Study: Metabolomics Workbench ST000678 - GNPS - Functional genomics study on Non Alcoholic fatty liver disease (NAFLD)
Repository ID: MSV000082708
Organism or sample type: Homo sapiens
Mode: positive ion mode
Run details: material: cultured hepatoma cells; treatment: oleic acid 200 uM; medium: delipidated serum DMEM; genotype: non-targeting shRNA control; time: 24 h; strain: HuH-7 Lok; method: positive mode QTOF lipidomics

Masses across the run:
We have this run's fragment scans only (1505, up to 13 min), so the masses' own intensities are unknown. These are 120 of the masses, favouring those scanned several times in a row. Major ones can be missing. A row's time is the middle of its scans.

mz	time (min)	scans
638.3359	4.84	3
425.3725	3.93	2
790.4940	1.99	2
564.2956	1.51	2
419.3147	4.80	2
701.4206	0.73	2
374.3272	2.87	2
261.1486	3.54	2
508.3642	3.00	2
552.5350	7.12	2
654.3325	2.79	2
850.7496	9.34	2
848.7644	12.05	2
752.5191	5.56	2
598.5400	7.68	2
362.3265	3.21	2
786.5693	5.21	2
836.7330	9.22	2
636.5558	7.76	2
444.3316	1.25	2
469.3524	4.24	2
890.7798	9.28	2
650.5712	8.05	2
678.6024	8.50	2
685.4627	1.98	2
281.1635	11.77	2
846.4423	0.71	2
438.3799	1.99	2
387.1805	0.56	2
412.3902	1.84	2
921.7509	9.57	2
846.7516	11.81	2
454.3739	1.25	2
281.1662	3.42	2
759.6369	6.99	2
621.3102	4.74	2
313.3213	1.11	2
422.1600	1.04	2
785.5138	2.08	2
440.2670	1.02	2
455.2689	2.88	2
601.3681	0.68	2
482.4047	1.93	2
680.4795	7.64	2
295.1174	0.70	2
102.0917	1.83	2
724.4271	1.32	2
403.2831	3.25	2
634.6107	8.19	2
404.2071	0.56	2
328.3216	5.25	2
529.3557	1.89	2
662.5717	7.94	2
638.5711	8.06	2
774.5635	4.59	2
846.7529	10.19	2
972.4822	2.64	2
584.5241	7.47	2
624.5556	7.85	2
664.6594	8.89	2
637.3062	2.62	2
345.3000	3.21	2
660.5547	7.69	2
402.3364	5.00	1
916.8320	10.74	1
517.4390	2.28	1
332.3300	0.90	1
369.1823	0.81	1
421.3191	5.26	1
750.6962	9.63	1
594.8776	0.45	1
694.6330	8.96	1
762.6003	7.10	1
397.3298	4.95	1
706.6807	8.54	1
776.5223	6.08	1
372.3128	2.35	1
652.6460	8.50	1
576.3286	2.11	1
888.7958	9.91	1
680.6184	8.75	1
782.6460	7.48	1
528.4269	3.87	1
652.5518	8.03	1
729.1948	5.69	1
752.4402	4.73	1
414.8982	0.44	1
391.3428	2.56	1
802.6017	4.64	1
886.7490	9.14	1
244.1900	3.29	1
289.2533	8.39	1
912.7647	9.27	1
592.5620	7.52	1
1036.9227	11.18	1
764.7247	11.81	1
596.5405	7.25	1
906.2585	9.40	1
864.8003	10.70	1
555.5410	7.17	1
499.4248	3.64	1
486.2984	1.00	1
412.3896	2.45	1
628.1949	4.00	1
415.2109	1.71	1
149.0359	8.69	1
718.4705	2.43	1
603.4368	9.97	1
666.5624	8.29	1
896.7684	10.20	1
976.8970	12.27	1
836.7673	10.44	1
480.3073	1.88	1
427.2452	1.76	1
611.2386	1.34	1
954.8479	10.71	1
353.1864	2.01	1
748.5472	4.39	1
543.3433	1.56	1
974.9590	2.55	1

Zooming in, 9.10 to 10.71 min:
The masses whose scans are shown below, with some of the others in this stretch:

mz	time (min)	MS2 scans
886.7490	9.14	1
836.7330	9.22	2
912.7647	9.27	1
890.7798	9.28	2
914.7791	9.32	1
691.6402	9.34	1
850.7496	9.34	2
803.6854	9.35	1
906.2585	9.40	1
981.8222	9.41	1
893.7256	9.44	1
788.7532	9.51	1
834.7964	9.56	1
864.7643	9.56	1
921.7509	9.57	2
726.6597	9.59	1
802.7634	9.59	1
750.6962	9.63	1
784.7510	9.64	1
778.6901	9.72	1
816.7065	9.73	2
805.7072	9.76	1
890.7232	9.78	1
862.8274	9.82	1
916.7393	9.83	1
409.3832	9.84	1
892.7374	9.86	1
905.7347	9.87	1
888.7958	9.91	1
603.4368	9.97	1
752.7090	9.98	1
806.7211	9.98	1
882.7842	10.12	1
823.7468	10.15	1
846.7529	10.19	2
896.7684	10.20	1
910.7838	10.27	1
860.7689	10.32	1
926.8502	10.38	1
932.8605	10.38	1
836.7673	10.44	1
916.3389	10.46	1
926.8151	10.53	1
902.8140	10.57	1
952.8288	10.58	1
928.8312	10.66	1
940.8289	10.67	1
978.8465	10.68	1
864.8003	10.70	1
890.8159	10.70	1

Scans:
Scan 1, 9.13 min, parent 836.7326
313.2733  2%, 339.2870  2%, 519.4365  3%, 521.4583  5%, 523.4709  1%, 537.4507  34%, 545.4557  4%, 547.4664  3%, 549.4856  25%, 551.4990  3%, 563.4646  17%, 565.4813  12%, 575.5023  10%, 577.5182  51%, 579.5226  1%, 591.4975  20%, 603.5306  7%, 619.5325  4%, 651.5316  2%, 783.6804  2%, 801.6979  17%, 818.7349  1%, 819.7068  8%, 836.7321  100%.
C51H98NO7+; most likely C51H94O7 as [M+NH4]+. No structure assigned. Likely class: Glycerolipids.
Assigned peaks: 313.2733: C19H37O3+ | 521.4583: C33H61O4+ | 537.4507: C33H61O5+ | 549.4856: C35H65O4+ | 563.4646: C35H63O5+ | 565.4813: C35H65O5+ | 575.5023: C37H67O4+ | 577.5182: C37H69O4+ | 591.4975: C37H67O5+ | 603.5306: C39H71O4+ | 619.5325: C39H71O5+ | 801.6979: C51H93O6+ (H2O + NH3 lost) | 819.7068: C51H95O7+ (NH3 lost) | 836.7321: C51H98NO7+ (precursor)

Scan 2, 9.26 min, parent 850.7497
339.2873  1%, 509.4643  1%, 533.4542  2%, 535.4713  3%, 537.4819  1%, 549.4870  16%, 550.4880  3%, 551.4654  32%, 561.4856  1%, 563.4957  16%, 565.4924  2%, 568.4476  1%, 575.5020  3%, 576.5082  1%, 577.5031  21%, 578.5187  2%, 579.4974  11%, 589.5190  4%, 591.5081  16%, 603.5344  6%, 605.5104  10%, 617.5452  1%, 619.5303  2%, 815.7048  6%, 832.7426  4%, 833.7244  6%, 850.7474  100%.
Ion formula probably C52H100NO7+. Likely class: Glycerolipids.
Assigned peaks: 533.4542: C34H61O4+ | 535.4713: C34H63O4+ | 549.4870: C35H65O4+ | 551.4654: C34H63O5+ | 575.5020: C37H67O4+ | 577.5031: C33H69O7+ | 579.4974: C36H67O5+ | 589.5190: C38H69O4+ | 603.5344: C39H71O4+ | 605.5104: C38H69O5+ | 619.5303: C39H71O5+ | 832.7426: C52H98NO6+ (H2O lost) | 833.7244: C52H97O7+ (NH3 lost) | 850.7474: C52H100NO7+ (precursor)

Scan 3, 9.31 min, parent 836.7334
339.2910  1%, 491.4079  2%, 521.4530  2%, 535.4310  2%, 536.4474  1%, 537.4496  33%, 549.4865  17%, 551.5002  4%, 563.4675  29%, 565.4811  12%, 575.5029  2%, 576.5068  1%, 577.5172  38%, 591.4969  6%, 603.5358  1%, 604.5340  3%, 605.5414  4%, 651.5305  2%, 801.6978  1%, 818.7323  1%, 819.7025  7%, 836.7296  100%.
C51H98NO7+; most likely C51H94O7 as [M+NH4]+. No structure assigned.
Assigned peaks: 491.4079: C31H55O4+ | 521.4530: C33H61O4+ | 537.4496: C33H61O5+ | 549.4865: C35H65O4+ | 551.5002: C35H67O4+ | 563.4675: C35H63O5+ | 565.4811: C35H65O5+ | 575.5029: C37H67O4+ | 577.5172: C37H69O4+ | 591.4969: C37H67O5+ | 604.5340: C38H70NO4+ | 605.5414: C38H71NO4+• | 819.7025: C51H95O7+ (NH3 lost) | 836.7296: C51H98NO7+ (precursor)

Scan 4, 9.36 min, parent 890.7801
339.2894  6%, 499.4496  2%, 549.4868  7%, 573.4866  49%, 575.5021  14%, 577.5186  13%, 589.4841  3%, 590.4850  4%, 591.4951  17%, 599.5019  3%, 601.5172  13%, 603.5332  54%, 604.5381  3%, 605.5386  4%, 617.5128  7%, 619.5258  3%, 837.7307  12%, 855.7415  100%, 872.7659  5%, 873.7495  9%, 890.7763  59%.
Ion formula probably C55H104NO7+.
Assigned peaks: 339.2894: C21H39O3+ | 549.4868: C35H65O4+ | 573.4866: C37H65O4+ | 575.5021: C37H67O4+ | 577.5186: C37H69O4+ | 591.4951: C37H67O5+ | 601.5172: C39H69O4+ | 603.5332: C39H71O4+ | 617.5128: C39H69O5+ | 837.7307: C55H97O5+ (2 H2O + NH3 lost) | 855.7415: C55H99O6+ (H2O + NH3 lost) | 872.7659: C55H102NO6+ (H2O lost) | 873.7495: C55H101O7+ (NH3 lost) | 890.7763: C55H104NO7+ (precursor)

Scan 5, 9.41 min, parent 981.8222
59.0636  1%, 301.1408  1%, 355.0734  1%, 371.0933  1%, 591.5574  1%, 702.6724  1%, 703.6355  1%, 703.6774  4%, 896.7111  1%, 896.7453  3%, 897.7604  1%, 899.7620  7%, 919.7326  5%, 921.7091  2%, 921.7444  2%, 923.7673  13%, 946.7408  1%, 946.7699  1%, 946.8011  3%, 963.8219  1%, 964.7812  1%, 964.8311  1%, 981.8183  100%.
Ion formula probably C61H109N2O7+. This ion alone may not settle the call.
Assigned peaks: 702.6724: C46H88NO3+ | 703.6774: C50H87O+ | 896.7453: C60H98NO4+ | 899.7620: C59H99N2O4+ | 921.7444: C58H99NO7+• | 923.7673: C59H103O7+ (C2H6N2 lost) | 981.8183: C61H109N2O7+ (precursor)

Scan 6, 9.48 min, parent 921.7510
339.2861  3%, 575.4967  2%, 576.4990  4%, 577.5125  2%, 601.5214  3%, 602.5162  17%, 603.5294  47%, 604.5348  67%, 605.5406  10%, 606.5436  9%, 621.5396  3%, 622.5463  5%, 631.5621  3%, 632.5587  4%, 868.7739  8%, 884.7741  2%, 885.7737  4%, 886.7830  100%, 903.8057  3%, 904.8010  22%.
Composition C57H102NaO7+; not identified further. This ion alone may not settle the call.

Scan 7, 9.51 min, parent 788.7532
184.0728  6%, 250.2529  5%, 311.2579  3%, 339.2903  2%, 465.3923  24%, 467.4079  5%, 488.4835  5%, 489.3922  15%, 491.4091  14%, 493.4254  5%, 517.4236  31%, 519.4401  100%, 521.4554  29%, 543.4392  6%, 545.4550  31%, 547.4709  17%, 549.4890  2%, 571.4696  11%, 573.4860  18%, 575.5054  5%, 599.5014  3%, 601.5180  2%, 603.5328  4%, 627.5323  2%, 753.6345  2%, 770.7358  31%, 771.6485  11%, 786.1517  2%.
Ion formula probably C51H98NO4+.
Assigned peaks: 250.2529: C17H32N+ | 465.3923: C29H53O4+ | 467.4079: C29H55O4+ | 488.4835: C33H62NO+ | 491.4091: C31H55O4+ | 493.4254: C31H57O4+ | 519.4401: C33H59O4+ | 521.4554: C33H61O4+ | 547.4709: C35H63O4+ | 575.5054: C37H67O4+ | 603.5328: C39H71O4+ | 770.7358: C51H96NO3+ (H2O lost)

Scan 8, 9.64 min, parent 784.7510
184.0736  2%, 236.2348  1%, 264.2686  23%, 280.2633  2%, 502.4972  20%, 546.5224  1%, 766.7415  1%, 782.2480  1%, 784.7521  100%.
Ion formula probably C52H98NO3+. This ion alone may not settle the call.
Assigned peaks: 264.2686: C18H34N+ | 280.2633: C18H34NO+ | 502.4972: C34H64NO+ | 784.7521: C52H98NO3+ (precursor)

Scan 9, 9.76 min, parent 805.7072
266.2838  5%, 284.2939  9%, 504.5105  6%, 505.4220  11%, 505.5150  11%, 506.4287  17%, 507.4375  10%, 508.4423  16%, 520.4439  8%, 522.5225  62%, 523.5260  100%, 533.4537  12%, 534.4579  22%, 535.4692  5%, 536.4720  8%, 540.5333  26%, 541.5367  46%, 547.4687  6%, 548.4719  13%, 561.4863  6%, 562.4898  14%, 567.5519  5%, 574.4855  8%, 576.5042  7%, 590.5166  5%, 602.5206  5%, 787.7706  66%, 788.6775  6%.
Ion formula probably C50H94NO6+. What was isolated is the M+1 isotope of that ion.

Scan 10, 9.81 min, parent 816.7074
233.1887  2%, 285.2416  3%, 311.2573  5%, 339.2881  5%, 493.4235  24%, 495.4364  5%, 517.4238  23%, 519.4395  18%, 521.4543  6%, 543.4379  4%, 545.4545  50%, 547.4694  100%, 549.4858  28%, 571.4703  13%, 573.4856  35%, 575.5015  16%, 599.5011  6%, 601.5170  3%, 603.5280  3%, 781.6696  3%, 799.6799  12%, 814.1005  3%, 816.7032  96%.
Lipid: TG 48:4 (C51H90O6, [M+NH4]+).
Assigned peaks: 311.2573: C19H35O3+ | 339.2881: C21H39O3+ | 493.4235: C31H57O4+ | 517.4238: C33H57O4+ | 519.4395: C33H59O4+ | 521.4543: C33H61O4+ | 543.4379: C35H59O4+ | 545.4545: C35H61O4+ | 547.4694: C35H63O4+ | 549.4858: C35H65O4+ | 571.4703: C37H63O4+ | 573.4856: C37H65O4+ | 575.5015: C37H67O4+ | 599.5011: C39H67O4+ | 799.6799: C51H91O6+ (NH3 lost) | 816.7032: C51H94NO6+ (precursor)

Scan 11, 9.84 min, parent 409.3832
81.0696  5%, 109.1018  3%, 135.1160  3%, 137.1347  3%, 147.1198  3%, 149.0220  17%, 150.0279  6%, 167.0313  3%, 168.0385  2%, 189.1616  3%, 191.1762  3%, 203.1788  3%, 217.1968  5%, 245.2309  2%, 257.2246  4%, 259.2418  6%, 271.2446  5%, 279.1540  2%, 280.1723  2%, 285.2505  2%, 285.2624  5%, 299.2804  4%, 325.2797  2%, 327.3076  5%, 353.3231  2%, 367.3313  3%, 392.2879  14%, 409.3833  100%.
Neutral losses: C4H8 to 353.3231. Small ions: 109.1018 C8H13+, 81.0696 C6H9+. No formula scored well. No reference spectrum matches.

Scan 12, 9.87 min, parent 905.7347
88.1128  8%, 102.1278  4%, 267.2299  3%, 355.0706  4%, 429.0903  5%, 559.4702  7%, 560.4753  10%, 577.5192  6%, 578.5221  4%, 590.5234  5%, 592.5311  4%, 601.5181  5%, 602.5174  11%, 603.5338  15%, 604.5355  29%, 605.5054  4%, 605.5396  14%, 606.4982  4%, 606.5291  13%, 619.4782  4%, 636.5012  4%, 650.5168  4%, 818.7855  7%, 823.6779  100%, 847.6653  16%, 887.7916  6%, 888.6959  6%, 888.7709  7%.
Ion formula probably C58H98NO6+.

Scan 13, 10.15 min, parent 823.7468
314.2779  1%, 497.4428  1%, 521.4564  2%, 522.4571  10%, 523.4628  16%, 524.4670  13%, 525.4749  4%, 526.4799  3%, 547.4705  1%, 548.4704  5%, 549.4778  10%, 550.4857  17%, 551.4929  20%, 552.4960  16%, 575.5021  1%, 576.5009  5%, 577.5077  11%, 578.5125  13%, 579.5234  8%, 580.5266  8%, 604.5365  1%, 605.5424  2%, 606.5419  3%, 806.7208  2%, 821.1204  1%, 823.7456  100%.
Ion formula probably C50H99N2O6+. This ion alone may not settle the call.
Assigned peaks: 521.4564: C33H61O4+ | 524.4670: C32H62NO4+ | 526.4799: C32H64NO4+ | 547.4705: C30H63N2O6+ | 549.4778: C34H63NO4+• | 550.4857: C34H64NO4+ | 552.4960: C34H66NO4+ | 575.5021: C32H67N2O6+ | 577.5077: C36H67NO4+• | 578.5125: C36H68NO4+ | 580.5266: C36H70NO4+ | 605.5424: C34H73N2O6+ | 606.5419: C38H72NO4+ | 806.7208: C50H96NO6+ (NH3 lost) | 823.7456: C50H99N2O6+ (precursor)

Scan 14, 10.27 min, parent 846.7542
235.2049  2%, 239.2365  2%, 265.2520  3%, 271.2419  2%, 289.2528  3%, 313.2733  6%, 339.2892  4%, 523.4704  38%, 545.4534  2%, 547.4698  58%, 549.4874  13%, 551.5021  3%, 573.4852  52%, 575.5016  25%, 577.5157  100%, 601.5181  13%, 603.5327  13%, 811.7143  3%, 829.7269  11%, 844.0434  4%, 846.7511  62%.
Level 3: TG 50:3 | C53H96O6 | [M+NH4]+.
Assigned peaks: 313.2733: C19H37O3+ | 523.4704: C33H63O4+ | 547.4698: C35H63O4+ | 549.4874: C35H65O4+ | 573.4852: C37H65O4+ | 575.5016: C37H67O4+ | 577.5157: C37H69O4+ | 601.5181: C39H69O4+ | 603.5327: C39H71O4+ | 829.7269: C53H97O6+ (NH3 lost) | 846.7511: C53H100NO6+ (precursor)

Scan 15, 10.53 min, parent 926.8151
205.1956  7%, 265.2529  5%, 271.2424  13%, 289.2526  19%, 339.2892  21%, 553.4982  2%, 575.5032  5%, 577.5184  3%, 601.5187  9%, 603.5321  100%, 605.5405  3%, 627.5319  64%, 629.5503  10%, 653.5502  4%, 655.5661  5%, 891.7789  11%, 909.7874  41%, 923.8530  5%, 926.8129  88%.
Level 3: TG 56:5 | C59H104O6 | [M+NH4]+.
Assigned peaks: 205.1956: C15H25+ | 265.2529: C18H33O+ | 271.2424: C20H31+ | 289.2526: C20H33O+ | 339.2892: C21H39O3+ | 575.5032: C37H67O4+ | 601.5187: C39H69O4+ | 603.5321: C39H71O4+ | 627.5319: C41H71O4+ | 629.5503: C41H73O4+ | 655.5661: C43H75O4+ | 891.7789: C59H103O5+ (H2O + NH3 lost) | 909.7874: C59H105O6+ (NH3 lost) | 926.8129: C59H108NO6+ (precursor)

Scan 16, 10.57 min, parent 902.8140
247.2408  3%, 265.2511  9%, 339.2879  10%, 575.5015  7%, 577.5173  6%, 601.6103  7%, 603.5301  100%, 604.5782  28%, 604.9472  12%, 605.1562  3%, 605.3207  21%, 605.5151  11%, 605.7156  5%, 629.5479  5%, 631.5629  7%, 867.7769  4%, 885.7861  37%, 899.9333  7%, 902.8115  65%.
[M+NH4]+ of TG 54:3, C57H104O6 (rule-based lipid annotation).
Assigned peaks: 265.2511: C18H33O+ | 339.2879: C21H39O3+ | 575.5015: C37H67O4+ | 577.5173: C37H69O4+ | 605.5151: C38H69O5+ | 629.5479: C41H73O4+ | 631.5629: C41H75O4+ | 885.7861: C57H105O6+ (NH3 lost) | 902.8115: C57H108NO6+ (precursor)

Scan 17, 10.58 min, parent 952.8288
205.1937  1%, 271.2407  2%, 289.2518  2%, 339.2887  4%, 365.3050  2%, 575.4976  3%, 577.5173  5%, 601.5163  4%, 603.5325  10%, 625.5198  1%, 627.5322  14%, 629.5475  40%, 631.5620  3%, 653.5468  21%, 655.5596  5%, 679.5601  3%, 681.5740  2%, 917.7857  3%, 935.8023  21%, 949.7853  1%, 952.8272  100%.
Level 3: TG 58:6 | C61H106O6 | [M+NH4]+.
Assigned peaks: 271.2407: C20H31+ | 289.2518: C20H33O+ | 339.2887: C21H39O3+ | 365.3050: C23H41O3+ | 577.5173: C37H69O4+ | 601.5163: C39H69O4+ | 603.5325: C39H71O4+ | 627.5322: C41H71O4+ | 629.5475: C41H73O4+ | 631.5620: C41H75O4+ | 653.5468: C43H73O4+ | 935.8023: C61H107O6+ (NH3 lost) | 952.8272: C61H110NO6+ (precursor)

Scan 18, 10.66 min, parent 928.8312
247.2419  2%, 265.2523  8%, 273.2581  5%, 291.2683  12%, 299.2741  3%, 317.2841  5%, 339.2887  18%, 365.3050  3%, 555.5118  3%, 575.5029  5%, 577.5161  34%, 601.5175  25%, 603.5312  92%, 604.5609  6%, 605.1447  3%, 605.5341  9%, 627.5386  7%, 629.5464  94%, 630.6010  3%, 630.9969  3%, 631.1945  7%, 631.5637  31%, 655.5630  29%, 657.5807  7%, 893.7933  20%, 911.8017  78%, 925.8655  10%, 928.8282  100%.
Lipid: TG 56:4 (C59H106O6, [M+NH4]+).
Assigned peaks: 265.2523: C18H33O+ | 273.2581: C20H33+ | 291.2683: C20H35O+ | 317.2841: C22H37O+ | 339.2887: C21H39O3+ | 575.5029: C37H67O4+ | 577.5161: C37H69O4+ | 601.5175: C39H69O4+ | 603.5312: C39H71O4+ | 627.5386: C41H71O4+ | 629.5464: C41H73O4+ | 631.5637: C41H75O4+ | 655.5630: C43H75O4+ | 657.5807: C43H77O4+ | 893.7933: C59H105O5+ (H2O + NH3 lost) | 911.8017: C59H107O6+ (NH3 lost) | 928.8282: C59H110NO6+ (precursor)

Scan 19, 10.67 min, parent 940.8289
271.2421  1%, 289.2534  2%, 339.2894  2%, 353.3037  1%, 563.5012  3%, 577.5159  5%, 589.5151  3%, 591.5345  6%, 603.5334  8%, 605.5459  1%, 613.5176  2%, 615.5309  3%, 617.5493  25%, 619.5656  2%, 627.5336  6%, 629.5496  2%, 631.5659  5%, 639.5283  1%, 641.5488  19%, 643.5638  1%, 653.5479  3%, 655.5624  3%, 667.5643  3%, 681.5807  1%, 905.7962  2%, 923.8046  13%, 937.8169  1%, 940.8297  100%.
[M+NH4]+ of TG 57:5, C60H106O6 (rule-based lipid annotation).
Assigned peaks: 271.2421: C20H31+ | 289.2534: C20H33O+ | 339.2894: C21H39O3+ | 563.5012: C36H67O4+ | 577.5159: C37H69O4+ | 589.5151: C38H69O4+ | 591.5345: C38H71O4+ | 603.5334: C39H71O4+ | 613.5176: C40H69O4+ | 615.5309: C40H71O4+ | 617.5493: C40H73O4+ | 619.5656: C40H75O4+ | 627.5336: C41H71O4+ | 629.5496: C41H73O4+ | 631.5659: C41H75O4+ | 641.5488: C42H73O4+ | 643.5638: C42H75O4+ | 653.5479: C43H73O4+ | 655.5624: C43H75O4+ | 667.5643: C44H75O4+ | 905.7962: C60H105O5+ (H2O + NH3 lost) | 923.8046: C60H107O6+ (NH3 lost) | 940.8297: C60H110NO6+ (precursor)

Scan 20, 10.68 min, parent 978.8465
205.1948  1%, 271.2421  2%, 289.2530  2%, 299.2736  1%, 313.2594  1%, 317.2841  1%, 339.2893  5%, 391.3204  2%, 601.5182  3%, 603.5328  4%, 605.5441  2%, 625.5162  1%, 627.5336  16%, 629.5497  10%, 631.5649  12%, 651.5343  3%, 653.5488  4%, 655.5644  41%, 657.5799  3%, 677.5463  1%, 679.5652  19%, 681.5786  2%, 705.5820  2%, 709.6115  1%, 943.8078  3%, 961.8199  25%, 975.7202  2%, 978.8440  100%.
triacylglycerol; TG 60:7; C63H108O6; [M+NH4]+.
Assigned peaks: 271.2421: C20H31+ | 289.2530: C20H33O+ | 339.2893: C21H39O3+ | 391.3204: C25H43O3+ | 601.5182: C39H69O4+ | 603.5328: C39H71O4+ | 627.5336: C41H71O4+ | 629.5497: C41H73O4+ | 631.5649: C41H75O4+ | 651.5343: C43H71O4+ | 653.5488: C43H73O4+ | 655.5644: C43H75O4+ | 657.5799: C43H77O4+ | 679.5652: C45H75O4+ | 681.5786: C45H77O4+ | 943.8078: C63H107O5+ (H2O + NH3 lost) | 961.8199: C63H109O6+ (NH3 lost) | 978.8440: C63H112NO6+ (precursor)

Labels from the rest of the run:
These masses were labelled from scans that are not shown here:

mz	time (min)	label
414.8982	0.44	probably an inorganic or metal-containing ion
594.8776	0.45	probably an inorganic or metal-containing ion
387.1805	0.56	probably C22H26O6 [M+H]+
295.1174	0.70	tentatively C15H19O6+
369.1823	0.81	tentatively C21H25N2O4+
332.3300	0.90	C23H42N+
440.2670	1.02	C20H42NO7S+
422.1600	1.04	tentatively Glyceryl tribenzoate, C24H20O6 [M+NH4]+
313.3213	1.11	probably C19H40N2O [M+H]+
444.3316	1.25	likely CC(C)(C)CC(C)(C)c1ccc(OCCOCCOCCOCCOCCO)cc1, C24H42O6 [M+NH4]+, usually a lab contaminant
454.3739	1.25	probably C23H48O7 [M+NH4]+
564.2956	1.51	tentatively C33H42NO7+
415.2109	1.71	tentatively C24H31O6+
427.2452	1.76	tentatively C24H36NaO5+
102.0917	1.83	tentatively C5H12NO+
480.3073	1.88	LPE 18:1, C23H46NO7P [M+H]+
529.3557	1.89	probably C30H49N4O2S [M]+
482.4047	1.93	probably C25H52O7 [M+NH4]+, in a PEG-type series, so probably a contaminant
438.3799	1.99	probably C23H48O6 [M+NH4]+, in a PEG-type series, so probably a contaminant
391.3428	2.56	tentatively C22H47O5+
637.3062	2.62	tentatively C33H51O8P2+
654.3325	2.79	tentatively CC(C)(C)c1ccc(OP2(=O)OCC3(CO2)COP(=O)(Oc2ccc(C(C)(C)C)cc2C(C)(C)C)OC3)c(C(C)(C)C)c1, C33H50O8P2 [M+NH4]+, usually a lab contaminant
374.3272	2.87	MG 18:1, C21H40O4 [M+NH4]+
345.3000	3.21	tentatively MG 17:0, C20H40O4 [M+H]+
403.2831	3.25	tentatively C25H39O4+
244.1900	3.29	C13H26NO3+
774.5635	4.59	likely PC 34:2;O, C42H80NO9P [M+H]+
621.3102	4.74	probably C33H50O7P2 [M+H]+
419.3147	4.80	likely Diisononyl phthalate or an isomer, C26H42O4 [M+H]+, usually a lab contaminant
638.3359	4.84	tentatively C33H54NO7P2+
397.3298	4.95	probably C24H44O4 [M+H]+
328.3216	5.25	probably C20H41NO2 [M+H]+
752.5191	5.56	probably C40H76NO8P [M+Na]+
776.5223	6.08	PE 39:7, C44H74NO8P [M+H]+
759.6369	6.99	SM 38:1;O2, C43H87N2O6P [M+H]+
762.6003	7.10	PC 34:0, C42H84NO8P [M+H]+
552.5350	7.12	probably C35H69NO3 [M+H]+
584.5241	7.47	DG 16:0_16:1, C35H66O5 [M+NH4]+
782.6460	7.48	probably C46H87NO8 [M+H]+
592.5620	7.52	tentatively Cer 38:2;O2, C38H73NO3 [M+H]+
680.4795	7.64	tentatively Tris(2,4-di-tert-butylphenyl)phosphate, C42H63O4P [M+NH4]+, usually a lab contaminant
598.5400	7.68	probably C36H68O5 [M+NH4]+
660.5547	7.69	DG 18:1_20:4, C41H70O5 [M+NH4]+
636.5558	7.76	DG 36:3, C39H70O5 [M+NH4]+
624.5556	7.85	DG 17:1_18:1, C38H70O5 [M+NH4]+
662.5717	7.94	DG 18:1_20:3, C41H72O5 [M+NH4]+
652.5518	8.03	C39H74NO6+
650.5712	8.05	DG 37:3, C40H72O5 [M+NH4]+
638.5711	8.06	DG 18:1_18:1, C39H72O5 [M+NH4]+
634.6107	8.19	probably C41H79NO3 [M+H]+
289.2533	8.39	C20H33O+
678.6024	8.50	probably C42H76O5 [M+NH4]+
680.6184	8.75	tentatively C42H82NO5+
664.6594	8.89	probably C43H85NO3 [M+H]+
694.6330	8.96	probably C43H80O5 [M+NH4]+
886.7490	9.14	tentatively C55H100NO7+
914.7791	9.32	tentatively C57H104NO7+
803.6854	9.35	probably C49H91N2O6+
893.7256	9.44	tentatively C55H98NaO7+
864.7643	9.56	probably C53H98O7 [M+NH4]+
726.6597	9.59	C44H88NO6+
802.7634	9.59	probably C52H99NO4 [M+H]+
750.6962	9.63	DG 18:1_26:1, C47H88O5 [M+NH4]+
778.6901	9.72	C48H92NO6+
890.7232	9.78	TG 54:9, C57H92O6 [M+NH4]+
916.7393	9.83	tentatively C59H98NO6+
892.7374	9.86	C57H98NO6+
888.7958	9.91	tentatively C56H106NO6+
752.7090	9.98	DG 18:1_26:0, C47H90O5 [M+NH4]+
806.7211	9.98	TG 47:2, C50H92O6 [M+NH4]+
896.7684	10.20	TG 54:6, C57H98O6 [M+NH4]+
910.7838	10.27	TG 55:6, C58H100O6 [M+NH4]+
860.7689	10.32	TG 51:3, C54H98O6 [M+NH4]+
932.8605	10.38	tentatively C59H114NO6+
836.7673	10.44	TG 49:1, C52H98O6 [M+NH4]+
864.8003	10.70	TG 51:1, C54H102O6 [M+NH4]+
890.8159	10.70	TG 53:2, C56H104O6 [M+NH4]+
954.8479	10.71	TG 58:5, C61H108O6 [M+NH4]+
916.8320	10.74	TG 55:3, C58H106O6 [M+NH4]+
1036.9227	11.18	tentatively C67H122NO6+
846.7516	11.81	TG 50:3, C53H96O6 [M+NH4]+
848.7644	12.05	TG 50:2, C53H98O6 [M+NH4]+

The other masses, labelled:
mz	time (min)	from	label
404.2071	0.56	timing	probably [M+NH4]+ of the molecule that gives 387.1805 (C22H26O6)
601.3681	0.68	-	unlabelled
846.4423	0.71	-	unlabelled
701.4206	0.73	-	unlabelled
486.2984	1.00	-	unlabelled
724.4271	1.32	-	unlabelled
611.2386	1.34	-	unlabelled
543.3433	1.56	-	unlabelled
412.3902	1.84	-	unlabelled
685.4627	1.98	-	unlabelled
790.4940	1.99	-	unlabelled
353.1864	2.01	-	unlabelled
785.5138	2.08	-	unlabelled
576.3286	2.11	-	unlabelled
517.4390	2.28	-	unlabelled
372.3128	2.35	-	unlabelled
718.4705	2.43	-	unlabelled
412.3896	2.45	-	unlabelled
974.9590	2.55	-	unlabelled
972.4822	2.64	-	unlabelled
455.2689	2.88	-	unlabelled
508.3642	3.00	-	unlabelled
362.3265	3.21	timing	probably [M+NH4]+ of the molecule that gives 345.3000 (tentatively MG 17:0)
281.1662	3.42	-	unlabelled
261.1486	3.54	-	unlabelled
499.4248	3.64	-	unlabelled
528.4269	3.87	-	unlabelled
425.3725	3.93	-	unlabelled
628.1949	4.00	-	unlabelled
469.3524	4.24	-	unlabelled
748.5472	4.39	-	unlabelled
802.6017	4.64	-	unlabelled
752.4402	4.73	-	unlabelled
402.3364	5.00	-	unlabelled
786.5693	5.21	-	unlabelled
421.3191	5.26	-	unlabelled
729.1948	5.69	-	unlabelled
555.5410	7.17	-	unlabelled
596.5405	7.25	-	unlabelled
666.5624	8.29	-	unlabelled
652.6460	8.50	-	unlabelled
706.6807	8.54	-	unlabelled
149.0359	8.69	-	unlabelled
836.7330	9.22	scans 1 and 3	probably C51H94O7 [M+NH4]+
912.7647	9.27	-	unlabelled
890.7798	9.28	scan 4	tentatively C55H104NO7+
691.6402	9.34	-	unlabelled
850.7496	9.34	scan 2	tentatively C52H100NO7+
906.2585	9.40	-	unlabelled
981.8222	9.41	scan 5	tentatively C61H109N2O7+
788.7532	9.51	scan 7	tentatively C51H98NO4+
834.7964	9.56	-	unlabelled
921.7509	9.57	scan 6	probably C57H102NaO7+
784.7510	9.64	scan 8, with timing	probably [M+H-H2O]+ of the molecule that gives 802.7634 (C52H99NO4)
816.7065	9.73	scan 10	TG 48:4, C51H90O6 [M+NH4]+
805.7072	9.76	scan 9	perhaps an isotope peak of C50H94NO6+
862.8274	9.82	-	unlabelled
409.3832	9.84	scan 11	unlabelled
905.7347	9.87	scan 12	perhaps an isotope peak of C58H98NO6+
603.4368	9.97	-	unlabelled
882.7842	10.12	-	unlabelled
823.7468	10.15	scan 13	tentatively C50H99N2O6+
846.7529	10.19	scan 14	TG 50:3, C53H96O6 [M+NH4]+
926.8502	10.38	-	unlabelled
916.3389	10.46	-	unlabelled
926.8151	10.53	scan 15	TG 56:5, C59H104O6 [M+NH4]+
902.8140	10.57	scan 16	TG 54:3, C57H104O6 [M+NH4]+
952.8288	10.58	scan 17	TG 58:6, C61H106O6 [M+NH4]+
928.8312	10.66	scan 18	TG 56:4, C59H106O6 [M+NH4]+
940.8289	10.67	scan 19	TG 57:5, C60H106O6 [M+NH4]+
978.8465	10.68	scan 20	TG 60:7, C63H108O6 [M+NH4]+
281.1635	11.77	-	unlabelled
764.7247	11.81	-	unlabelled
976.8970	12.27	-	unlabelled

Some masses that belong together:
- At 0.56 min, 2 masses probably come from one molecule, C22H26O6: 387.1805 [M+H]+ and 404.2071 [M+NH4]+.
- At 3.21 min, 2 masses probably come from one molecule, tentatively MG 17:0 (C20H40O4): 345.3000 [M+H]+ and 362.3265 [M+NH4]+.
- At 9.59 min, 2 masses probably come from one molecule, C52H99NO4: 802.7634 [M+H]+ and 784.7510 [M+H-H2O]+.